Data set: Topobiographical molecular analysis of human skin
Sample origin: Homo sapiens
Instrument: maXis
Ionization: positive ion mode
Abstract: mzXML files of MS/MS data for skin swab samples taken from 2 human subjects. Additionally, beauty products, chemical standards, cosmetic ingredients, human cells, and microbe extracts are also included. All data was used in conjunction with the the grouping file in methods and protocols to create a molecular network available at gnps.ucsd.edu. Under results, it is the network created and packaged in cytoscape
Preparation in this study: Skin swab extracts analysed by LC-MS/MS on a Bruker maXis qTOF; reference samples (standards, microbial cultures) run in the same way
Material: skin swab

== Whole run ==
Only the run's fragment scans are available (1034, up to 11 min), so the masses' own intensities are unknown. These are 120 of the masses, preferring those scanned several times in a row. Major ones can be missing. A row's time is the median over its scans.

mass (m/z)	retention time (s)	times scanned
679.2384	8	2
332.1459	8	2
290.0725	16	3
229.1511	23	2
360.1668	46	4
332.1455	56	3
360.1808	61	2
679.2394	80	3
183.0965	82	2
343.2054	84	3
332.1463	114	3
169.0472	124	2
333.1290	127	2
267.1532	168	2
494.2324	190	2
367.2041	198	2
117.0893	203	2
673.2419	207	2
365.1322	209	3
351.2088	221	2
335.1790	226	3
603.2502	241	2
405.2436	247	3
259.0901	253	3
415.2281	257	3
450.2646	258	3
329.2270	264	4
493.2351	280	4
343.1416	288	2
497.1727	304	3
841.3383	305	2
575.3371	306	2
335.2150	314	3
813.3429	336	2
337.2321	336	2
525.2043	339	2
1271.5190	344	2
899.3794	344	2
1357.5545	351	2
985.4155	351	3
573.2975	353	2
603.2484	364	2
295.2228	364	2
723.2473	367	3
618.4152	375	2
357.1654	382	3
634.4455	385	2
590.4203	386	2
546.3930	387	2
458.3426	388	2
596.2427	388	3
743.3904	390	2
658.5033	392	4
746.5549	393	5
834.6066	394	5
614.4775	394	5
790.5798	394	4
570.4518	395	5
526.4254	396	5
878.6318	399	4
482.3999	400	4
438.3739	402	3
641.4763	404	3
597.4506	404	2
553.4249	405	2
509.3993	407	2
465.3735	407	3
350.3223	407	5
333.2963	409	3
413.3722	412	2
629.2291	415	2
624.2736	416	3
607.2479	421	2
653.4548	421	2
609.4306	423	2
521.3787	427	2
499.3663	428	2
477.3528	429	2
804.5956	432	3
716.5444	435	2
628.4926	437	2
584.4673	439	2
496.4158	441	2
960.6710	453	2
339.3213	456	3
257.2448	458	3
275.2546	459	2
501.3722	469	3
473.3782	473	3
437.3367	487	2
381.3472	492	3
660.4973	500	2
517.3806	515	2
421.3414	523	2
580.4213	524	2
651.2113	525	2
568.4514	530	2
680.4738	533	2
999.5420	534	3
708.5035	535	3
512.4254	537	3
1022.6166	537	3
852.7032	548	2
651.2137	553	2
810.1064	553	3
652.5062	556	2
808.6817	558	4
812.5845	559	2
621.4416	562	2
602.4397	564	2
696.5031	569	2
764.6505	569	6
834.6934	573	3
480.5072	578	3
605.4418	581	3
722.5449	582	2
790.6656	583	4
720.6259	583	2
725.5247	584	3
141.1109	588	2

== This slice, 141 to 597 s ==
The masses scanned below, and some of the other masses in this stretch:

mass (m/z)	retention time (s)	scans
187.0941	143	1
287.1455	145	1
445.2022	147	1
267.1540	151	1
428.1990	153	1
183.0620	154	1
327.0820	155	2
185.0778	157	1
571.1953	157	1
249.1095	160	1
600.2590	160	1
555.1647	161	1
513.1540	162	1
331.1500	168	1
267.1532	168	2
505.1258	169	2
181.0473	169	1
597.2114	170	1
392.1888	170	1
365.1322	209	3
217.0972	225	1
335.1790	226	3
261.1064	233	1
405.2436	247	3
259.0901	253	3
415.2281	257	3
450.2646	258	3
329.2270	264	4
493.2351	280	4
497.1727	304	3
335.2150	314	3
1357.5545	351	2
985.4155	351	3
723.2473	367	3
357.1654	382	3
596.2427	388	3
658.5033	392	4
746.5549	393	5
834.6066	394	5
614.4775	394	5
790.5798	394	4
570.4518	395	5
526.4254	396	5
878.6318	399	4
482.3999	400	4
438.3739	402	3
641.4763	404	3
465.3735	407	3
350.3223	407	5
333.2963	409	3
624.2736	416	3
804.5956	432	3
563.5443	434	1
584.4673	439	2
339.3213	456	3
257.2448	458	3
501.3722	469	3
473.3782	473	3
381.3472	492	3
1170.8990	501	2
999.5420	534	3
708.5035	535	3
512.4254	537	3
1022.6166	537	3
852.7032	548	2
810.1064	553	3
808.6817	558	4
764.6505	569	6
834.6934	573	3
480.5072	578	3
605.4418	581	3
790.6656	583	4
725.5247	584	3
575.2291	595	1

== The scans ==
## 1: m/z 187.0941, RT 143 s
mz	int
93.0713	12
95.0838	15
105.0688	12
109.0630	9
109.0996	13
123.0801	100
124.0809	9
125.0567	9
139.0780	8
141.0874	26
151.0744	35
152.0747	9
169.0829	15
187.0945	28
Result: Best ion formula, uncertain: C9H15O4+. Estimated probability 0.58.
Annotated peaks: 93.0713 C7H9+ loss of C2H6O4; 95.0838 C7H11+ loss of C2H4O4; 105.0688 C8H9+; 109.0630 C7H9O+ loss of C2H6O3; 109.0996 C8H13+ loss of CH2O4; 123.0801 C8H11O+ loss of CH2O2 + H2O; 151.0744 C9H11O2+ loss of 2 H2O; 187.0945 precursor

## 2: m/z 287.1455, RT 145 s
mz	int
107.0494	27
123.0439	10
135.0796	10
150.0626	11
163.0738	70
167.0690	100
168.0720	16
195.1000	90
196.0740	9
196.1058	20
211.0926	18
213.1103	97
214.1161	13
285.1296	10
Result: [M+H]+ of C14H22O6; best candidate, uncertain: COc1cc(CCCO)cc(OC)c1OC(CO)CO. A better scan would help confirm this. Estimated probability 0.53.
Candidates for C14H22O6 [M+H]+, with the chance of each: COc1cc(CCCO)cc(OC)c1OC(CO)CO (53%); not listed (47%)
Annotated peaks: 107.0494 C7H7O+ loss of C7H16O5; 123.0439 C7H7O2+ loss of C7H16O4; 135.0796 C9H11O+ loss of C5H12O5; 167.0690 C9H11O3+ loss of C5H12O3; 195.1000 C11H15O3+ loss of C3H8O3; 213.1103 C11H17O4+ loss of C3H6O2

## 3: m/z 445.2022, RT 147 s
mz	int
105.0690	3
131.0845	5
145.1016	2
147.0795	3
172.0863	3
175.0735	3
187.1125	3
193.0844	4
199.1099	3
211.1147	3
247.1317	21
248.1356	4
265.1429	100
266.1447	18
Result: [M+H]+ of C21H32O10; a weak lead is dihydrophaseic acid 4-O-glucoside, CC(C=CC1(O)C2(C)COC1(C)CC(OC1OC(CO)C(O)C(O)C1O)C2)=CC(=O)O or something close to it. Estimated probability 0.69.
Annotated peaks: 131.0845 C10H11+; 247.1317 C15H19O3+ loss of C6H14O7; 265.1429 C15H21O4+ loss of C6H12O6

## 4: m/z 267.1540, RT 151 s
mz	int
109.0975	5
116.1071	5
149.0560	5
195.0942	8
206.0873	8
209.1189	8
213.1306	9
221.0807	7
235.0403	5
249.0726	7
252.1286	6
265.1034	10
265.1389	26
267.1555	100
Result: Best ion formula, uncertain: C13H24NaO4+. A better scan would help confirm this.

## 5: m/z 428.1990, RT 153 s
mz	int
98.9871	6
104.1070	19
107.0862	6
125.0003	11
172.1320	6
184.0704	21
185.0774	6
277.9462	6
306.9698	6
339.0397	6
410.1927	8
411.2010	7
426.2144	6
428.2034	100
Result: Tentatively the lipid LPC 9:1;O2 (C17H34NO9P, [M+H]+). A better scan would help confirm this. Estimated probability 0.66.
Annotated peaks: 104.1070 C5H14NO+; 107.0862 C8H11+; 125.0003 C2H6O4P+; 172.1320 C9H18NO2+; 184.0704 C5H15NO4P+; 410.1927 C17H33NO8P+ loss of H2O; 428.2034 precursor

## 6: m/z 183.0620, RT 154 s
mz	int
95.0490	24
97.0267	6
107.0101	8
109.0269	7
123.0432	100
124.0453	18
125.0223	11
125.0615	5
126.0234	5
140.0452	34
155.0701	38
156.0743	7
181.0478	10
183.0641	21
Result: [M+H]+ of C9H10O4, probably Syringaldehyde, COc1cc(C=O)cc(OC)c1O. Estimated probability 0.76. Class: Phenols.
Candidates for C9H10O4 [M+H]+, with the chance of each: Syringaldehyde, COc1cc(C=O)cc(OC)c1O (76%); not listed (24%)
Annotated peaks: 95.0490 C6H7O+ loss of C3H4O3; 97.0267 C5H5O2+ loss of C4H6O2; 109.0269 C6H5O2+ loss of C3H6O2; 123.0432 C7H7O2+ loss of C2H4O2; 125.0223 C6H5O3+ loss of C3H6O; 155.0701 C8H11O3+ loss of CO; 183.0641 precursor

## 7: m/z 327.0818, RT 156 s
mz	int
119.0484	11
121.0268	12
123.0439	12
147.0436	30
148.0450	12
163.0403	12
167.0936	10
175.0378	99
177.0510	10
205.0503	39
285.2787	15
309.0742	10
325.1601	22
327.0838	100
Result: Best ion formula, uncertain: C16H16NaO6+. A better scan would help confirm this. Estimated probability 0.71.
Annotated peaks: 119.0484 C8H7O+; 123.0439 C7H7O2+; 147.0436 C9H7O2+ loss of C7H9NaO4; 175.0378 C10H7O3+ loss of C6H9NaO3; 177.0510 C8H10NaO3+ loss of C8H6O3; 205.0503 C11H9O4+ loss of C5H7NaO2; 309.0742 C16H14NaO5+ loss of H2O; 327.0838 precursor

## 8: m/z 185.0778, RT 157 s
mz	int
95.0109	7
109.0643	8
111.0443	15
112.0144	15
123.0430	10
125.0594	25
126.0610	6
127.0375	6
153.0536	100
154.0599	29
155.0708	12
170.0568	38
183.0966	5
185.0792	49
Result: [M+H]+ of C9H12O4; probably 3,4,5-Trimethoxyphenol, COc1cc(O)cc(OC)c1OC or a near isomer. Estimated probability 0.73. Class: Phenols.
Candidates for C9H12O4 [M+H]+, with the chance of each: 3,4,5-Trimethoxyphenol, COc1cc(O)cc(OC)c1OC (32%); 2,4,5-trimethoxyphenol, COc1cc(OC)c(OC)cc1O (15%); 2,3,5-trimethoxyphenol, COc1cc(O)c(OC)c(OC)c1 (4%); 2,4,6-Trimethoxyphenol, COc1cc(OC)c(O)c(OC)c1 (4%); not listed (45%)
Annotated peaks: 95.0109 C5H3O2+ loss of C4H10O2; 109.0643 C7H9O+ loss of C2H4O3; 111.0443 C6H7O2+ loss of C3H6O2; 123.0430 C7H7O2+ loss of C2H6O2; 125.0594 C7H9O2+ loss of C2H4O2; 127.0375 C6H7O3+ loss of C3H6O; 153.0536 C8H9O3+ loss of CH4O; 155.0708 C8H11O3+ loss of CH2O; 185.0792 precursor

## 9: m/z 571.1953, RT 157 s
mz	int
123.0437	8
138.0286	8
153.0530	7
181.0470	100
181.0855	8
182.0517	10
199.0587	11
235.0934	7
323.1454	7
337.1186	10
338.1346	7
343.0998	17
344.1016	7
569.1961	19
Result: C26H35O14+; most likely C26H34O14 as [M+H]+. No structure assigned. A better scan would help confirm this. Estimated probability 0.80.
Annotated peaks: 123.0437 C7H7O2+; 153.0530 C8H9O3+; 181.0470 C9H9O4+; 181.0855 C10H13O3+; 199.0587 C9H11O5+; 235.0934 C13H15O4+; 323.1454 C17H23O6+; 343.0998 C15H19O9+

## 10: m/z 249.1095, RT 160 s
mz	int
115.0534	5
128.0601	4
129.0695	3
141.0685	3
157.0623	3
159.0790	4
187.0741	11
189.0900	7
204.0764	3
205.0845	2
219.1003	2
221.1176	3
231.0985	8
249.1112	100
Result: Best ion formula, uncertain: C14H17O4+. A better scan would help confirm this. Estimated probability 0.59.
Annotated peaks: 115.0534 C9H7+ loss of C5H10O4; 129.0695 C10H9+ loss of C4H8O4; 141.0685 C11H9+ loss of C3H8O4; 157.0623 C11H9O+ loss of C3H8O3; 159.0790 C11H11O+ loss of C3H6O3; 187.0741 C12H11O2+ loss of C2H6O2; 189.0900 C12H13O2+ loss of C2H4O2; 205.0845 C12H13O3+ loss of C2H4O; 219.1003 C13H15O3+ loss of CH2O; 221.1176 C13H17O3+ loss of CO; 231.0985 C14H15O3+ loss of H2O; 249.1112 precursor

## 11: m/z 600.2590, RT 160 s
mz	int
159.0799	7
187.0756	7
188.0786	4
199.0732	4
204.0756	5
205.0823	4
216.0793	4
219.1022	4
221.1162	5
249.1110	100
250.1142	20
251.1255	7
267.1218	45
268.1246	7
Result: [M+NH4]+ of C28H38O13; a weak lead is Lyoniresinol 9'-glucoside, COc1cc(C2c3c(cc(OC)c(O)c3OC)CC(CO)C2COC2OC(CO)C(O)C(O)C2O)cc(OC)c1O or something close to it. Estimated probability 0.55. Class: Lignan glycosides.
Annotated peaks: 159.0799 C11H11O+; 187.0756 C12H11O2+; 205.0823 C12H13O3+; 221.1162 C13H17O3+; 249.1110 C14H17O4+; 251.1255 C14H19O4+; 267.1218 C14H19O5+

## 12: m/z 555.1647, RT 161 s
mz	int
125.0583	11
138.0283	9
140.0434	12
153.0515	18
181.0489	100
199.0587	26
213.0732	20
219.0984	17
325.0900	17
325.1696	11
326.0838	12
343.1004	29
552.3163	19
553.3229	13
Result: Best ion formula, uncertain: C25H31O14+. A better scan would help confirm this. Estimated probability 0.75.
Candidates for C25H30O14 [M+H]+, with the chance of each: COc1cc(C(=O)OC2C(OC3OC=C(C(=O)O)C4CC=C(CO)C34)OC(CO)C(O)C2O)cc(OC)c1O (10%); not listed (90%)
Annotated peaks: 125.0583 C7H9O2+; 181.0489 C9H9O4+; 199.0587 C9H11O5+; 213.0732 C10H13O5+; 219.0984 C13H15O3+; 325.0900 C15H17O8+; 343.1004 C15H19O9+

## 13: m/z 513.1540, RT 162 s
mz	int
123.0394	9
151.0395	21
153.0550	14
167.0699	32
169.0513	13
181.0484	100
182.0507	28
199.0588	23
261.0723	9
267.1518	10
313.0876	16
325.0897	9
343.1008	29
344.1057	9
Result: Best ion formula, uncertain: C23H29O13+. A better scan would help confirm this. Estimated probability 0.77.
Candidates for C23H28O13 [M+H]+, with the chance of each: COc1cc(C(=O)OCC2OC(Oc3cc(O)c(OC)c(OC)c3)C(O)C(O)C2O)cc(OC)c1O (14%); COc1cc(O)cc(OC)c1OC1OC(COC(=O)c2c(OC)cc(O)cc2OC)C(O)C(O)C1O (9%); COc1cc(C(=O)OCC2OC(Oc3c(OC)cc(O)cc3OC)C(O)C(O)C2O)cc(OC)c1O (4%); not listed (73%)
Annotated peaks: 151.0395 C8H7O3+; 153.0550 C8H9O3+; 167.0699 C9H11O3+; 181.0484 C9H9O4+; 199.0588 C9H11O5+; 261.0723 C14H13O5+; 313.0876 C14H17O8+; 325.0897 C15H17O8+ loss of C8H12O5; 343.1008 C15H19O9+ loss of C8H10O4

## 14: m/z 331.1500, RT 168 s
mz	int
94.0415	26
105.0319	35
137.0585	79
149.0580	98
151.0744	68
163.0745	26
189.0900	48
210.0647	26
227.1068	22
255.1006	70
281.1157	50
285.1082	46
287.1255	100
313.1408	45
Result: Best ion formula, uncertain: C19H23O5+. A better scan would help confirm this. Estimated probability 0.72.
Annotated peaks: 105.0319 C7H5O+; 137.0585 C8H9O2+ loss of C11H14O3; 149.0580 C9H9O2+ loss of C10H14O3; 151.0744 C9H11O2+ loss of C10H12O3; 163.0745 C10H11O2+ loss of C9H12O3; 189.0900 C12H13O2+ loss of C7H10O3; 227.1068 C15H15O2+ loss of C4H8O3; 255.1006 C16H15O3+ loss of C3H8O2; 281.1157 C18H17O3+; 285.1082 C17H17O4+ loss of C2H6O; 287.1255 C17H19O4+ loss of C2H4O; 313.1408 C19H21O4+ loss of H2O

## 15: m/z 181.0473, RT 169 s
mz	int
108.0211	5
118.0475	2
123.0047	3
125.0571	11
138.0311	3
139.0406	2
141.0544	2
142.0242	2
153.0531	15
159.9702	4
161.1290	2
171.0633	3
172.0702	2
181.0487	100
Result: The ion is C9H9O4+. A better scan would help confirm this. Estimated probability 0.91.
Candidates for C9H8O4 [M+H]+, with the chance of each: COc1cc(C=O)cc2c1OCO2 (11%); 6-hydroxy-4-methoxy-1-benzofuran-3-one, COc1cc(O)cc2c1C(=O)CO2 (4%); not listed (85%)
Annotated peaks: 125.0571 C7H9O2+ loss of C2O2; 153.0531 C8H9O3+ loss of CO; 181.0487 precursor

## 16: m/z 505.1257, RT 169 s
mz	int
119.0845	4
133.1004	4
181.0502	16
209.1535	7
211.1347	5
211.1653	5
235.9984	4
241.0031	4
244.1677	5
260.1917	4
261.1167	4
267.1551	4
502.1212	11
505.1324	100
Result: Best ion formula, uncertain: C22H26NaO12+. This ion alone may not settle the call.

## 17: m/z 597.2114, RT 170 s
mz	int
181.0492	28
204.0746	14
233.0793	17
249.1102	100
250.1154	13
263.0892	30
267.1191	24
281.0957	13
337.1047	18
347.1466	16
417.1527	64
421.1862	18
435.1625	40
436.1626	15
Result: C28H37O14+; most likely C28H36O14 as [M+H]+. No structure assigned. A better scan would help confirm this. Estimated probability 0.83.
Annotated peaks: 181.0492 C9H9O4+; 233.0793 C13H13O4+; 249.1102 C14H17O4+; 263.0892 C14H15O5+; 267.1191 C14H19O5+; 281.0957 C21H13O+; 347.1466 C19H23O6+; 417.1527 C22H25O8+ loss of C6H12O6; 421.1862 C22H29O8+ loss of C6H8O6; 435.1625 C22H27O9+ loss of C6H10O5

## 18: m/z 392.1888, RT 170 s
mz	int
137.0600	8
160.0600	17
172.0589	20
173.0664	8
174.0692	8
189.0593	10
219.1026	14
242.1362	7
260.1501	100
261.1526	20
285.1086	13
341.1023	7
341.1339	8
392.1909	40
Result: C18H26N5O5+; most likely C18H25N5O5 as [M+H]+. No structure assigned. A better scan would help confirm this. Estimated probability 0.80.
Candidates for C18H25N5O5 [M+H]+, with the chance of each: CCCCCC(O)c1cnc2c3ncn(C4OC(CO)C(O)C4O)c3ncn12 (in silico) (14%); CCCCCC(O)C#Cc1nc(N)c2ncn(C3OC(CO)C(O)C3O)c2n1 (8%); not listed (78%)
Annotated peaks: 137.0600 C8H9O2+; 173.0664 C5H9N4O3+; 189.0593 C5H9N4O4+; 260.1501 C13H18N5O+ loss of C5H8O4; 392.1909 precursor

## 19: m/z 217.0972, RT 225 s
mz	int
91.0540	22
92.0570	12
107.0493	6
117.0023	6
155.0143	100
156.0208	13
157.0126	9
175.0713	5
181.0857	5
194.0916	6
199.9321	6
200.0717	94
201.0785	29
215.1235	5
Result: C9H17N2O2S+; most likely C9H13NO2S as [M+NH4]+. No structure assigned. Estimated probability 0.97. Class: Benzene and substituted derivatives.
Candidates for C9H13NO2S [M+NH4]+, with the chance of each: N1,N1,4-trimethylbenzene-1-sulfonamide, Cc1ccc(S(=O)(=O)N(C)C)cc1 (10%); Ethyl tosylamide, CCNS(=O)(=O)c1ccc(C)cc1 (4%); not listed (86%)
Annotated peaks: 91.0540 C7H7+; 107.0493 C7H7O+; 200.0717 C9H14NO2S+ loss of NH3

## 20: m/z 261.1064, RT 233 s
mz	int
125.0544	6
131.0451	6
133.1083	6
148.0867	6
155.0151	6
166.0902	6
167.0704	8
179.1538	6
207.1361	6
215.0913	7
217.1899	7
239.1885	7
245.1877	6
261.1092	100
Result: Best ion formula, uncertain: C13H18NaO4+. This ion alone may not settle the call.

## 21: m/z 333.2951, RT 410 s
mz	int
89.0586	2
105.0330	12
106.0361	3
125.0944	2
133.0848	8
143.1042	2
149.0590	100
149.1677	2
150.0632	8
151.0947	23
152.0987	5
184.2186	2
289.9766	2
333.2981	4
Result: C19H41O4+; most likely C19H40O4 as [M+H]+. No structure assigned.

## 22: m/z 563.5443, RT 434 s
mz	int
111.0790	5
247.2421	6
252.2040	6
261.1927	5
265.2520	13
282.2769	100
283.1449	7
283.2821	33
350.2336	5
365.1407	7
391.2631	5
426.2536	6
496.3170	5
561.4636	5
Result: Best ion formula, uncertain: C36H71N2O2+. This ion alone may not settle the call. Estimated probability 0.62.
Annotated peaks: 111.0790 C7H11O+; 247.2421 C18H31+; 265.2520 C18H33O+; 282.2769 C18H36NO+

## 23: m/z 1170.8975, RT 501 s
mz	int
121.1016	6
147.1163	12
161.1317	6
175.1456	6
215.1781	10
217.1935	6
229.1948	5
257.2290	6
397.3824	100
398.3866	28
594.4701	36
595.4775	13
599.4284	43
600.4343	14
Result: Best ion formula, uncertain: C70H124NO12+. This ion alone may not settle the call. Much of the strong signal is not assigned to this ion.

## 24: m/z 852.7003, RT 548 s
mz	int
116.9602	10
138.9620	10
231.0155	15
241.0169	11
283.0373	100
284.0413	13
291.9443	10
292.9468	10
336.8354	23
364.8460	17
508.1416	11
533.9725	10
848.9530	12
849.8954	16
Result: Best ion formula, uncertain: C54H94NO6+. A better scan would help confirm this.

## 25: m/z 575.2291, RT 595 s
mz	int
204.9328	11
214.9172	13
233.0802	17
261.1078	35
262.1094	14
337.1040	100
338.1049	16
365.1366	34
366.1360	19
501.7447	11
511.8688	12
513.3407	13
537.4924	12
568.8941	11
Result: Best ion formula, uncertain: C31H36NaO9+. A better scan would help confirm this. Estimated probability 0.68.
Annotated peaks: 233.0802 C13H13O4+

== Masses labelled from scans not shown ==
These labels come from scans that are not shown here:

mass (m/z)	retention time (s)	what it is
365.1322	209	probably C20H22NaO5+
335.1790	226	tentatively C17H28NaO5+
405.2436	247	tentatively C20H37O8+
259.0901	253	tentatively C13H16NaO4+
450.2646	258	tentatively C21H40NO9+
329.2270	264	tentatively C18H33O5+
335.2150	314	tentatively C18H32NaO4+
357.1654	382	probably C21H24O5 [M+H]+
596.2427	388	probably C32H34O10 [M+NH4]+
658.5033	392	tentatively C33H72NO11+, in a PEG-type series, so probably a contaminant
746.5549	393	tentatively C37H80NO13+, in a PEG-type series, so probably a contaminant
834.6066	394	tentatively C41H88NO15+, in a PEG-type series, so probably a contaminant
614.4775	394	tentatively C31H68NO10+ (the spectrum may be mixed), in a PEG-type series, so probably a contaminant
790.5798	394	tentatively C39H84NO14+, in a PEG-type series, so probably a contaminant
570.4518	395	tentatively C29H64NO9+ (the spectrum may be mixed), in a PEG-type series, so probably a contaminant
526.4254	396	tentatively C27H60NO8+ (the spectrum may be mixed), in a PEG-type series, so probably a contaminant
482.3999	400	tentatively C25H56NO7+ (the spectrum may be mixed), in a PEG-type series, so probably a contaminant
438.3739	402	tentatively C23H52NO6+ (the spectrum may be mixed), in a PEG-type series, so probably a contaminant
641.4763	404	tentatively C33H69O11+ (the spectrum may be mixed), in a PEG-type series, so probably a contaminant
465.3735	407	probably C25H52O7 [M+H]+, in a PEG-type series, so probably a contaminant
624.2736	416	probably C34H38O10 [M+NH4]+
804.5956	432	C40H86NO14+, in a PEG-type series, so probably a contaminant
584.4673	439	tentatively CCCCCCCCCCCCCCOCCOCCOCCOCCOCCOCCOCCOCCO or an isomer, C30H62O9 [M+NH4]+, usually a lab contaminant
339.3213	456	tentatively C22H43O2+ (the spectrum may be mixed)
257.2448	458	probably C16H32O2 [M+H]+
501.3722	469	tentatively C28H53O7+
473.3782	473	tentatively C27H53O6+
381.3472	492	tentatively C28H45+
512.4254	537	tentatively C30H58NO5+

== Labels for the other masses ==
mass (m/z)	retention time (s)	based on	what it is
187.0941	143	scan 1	tentatively C9H15O4+
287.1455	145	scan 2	tentatively COc1cc(CCCO)cc(OC)c1OC(CO)CO, C14H22O6 [M+H]+
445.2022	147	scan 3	tentatively dihydrophaseic acid 4-O-glucoside or an isomer, C21H32O10 [M+H]+
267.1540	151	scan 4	tentatively C13H24NaO4+
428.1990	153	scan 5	tentatively LPC 9:1;O2, C17H34NO9P [M+H]+
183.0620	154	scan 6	likely Syringaldehyde, C9H10O4 [M+H]+
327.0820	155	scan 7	tentatively C16H16NaO6+
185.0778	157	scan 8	likely 3,4,5-Trimethoxyphenol or an isomer, C9H12O4 [M+H]+
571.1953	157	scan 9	probably C26H34O14 [M+H]+
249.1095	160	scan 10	tentatively C14H17O4+
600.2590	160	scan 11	tentatively Lyoniresinol 9'-glucoside or an isomer, C28H38O13 [M+NH4]+
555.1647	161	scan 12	tentatively C25H31O14+
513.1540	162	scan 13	tentatively C23H29O13+
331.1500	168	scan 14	tentatively C19H23O5+
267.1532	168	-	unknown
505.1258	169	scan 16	tentatively C22H26NaO12+
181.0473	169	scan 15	probably C9H9O4+
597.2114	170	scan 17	probably C28H36O14 [M+H]+
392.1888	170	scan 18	probably C18H25N5O5 [M+H]+
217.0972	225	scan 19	probably C9H13NO2S [M+NH4]+
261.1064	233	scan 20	tentatively C13H18NaO4+
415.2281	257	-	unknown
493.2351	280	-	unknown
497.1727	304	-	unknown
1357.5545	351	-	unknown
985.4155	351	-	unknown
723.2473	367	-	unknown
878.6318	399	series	probably a PEG-type polymer or detergent, in a series 44.026 Da apart in neutral mass
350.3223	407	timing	probably [M+NH4]+ of the molecule that gives 333.2963 (C19H40O4), in a PEG-type series, so probably a contaminant
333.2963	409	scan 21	probably C19H40O4 [M+H]+, in a PEG-type series, so probably a contaminant
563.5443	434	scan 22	tentatively C36H71N2O2+
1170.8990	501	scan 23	tentatively C70H124NO12+ (the spectrum may be mixed)
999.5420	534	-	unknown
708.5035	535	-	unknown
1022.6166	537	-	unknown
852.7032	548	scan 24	tentatively C54H94NO6+
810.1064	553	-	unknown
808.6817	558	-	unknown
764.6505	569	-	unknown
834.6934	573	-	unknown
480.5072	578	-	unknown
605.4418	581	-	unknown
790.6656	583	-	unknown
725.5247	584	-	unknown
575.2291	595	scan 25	tentatively C31H36NaO9+

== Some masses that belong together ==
- At 409 s, 2 masses probably come from one molecule, C19H40O4, in a PEG-type series, so probably a contaminant: 333.2963 [M+H]+ and 350.3223 [M+NH4]+.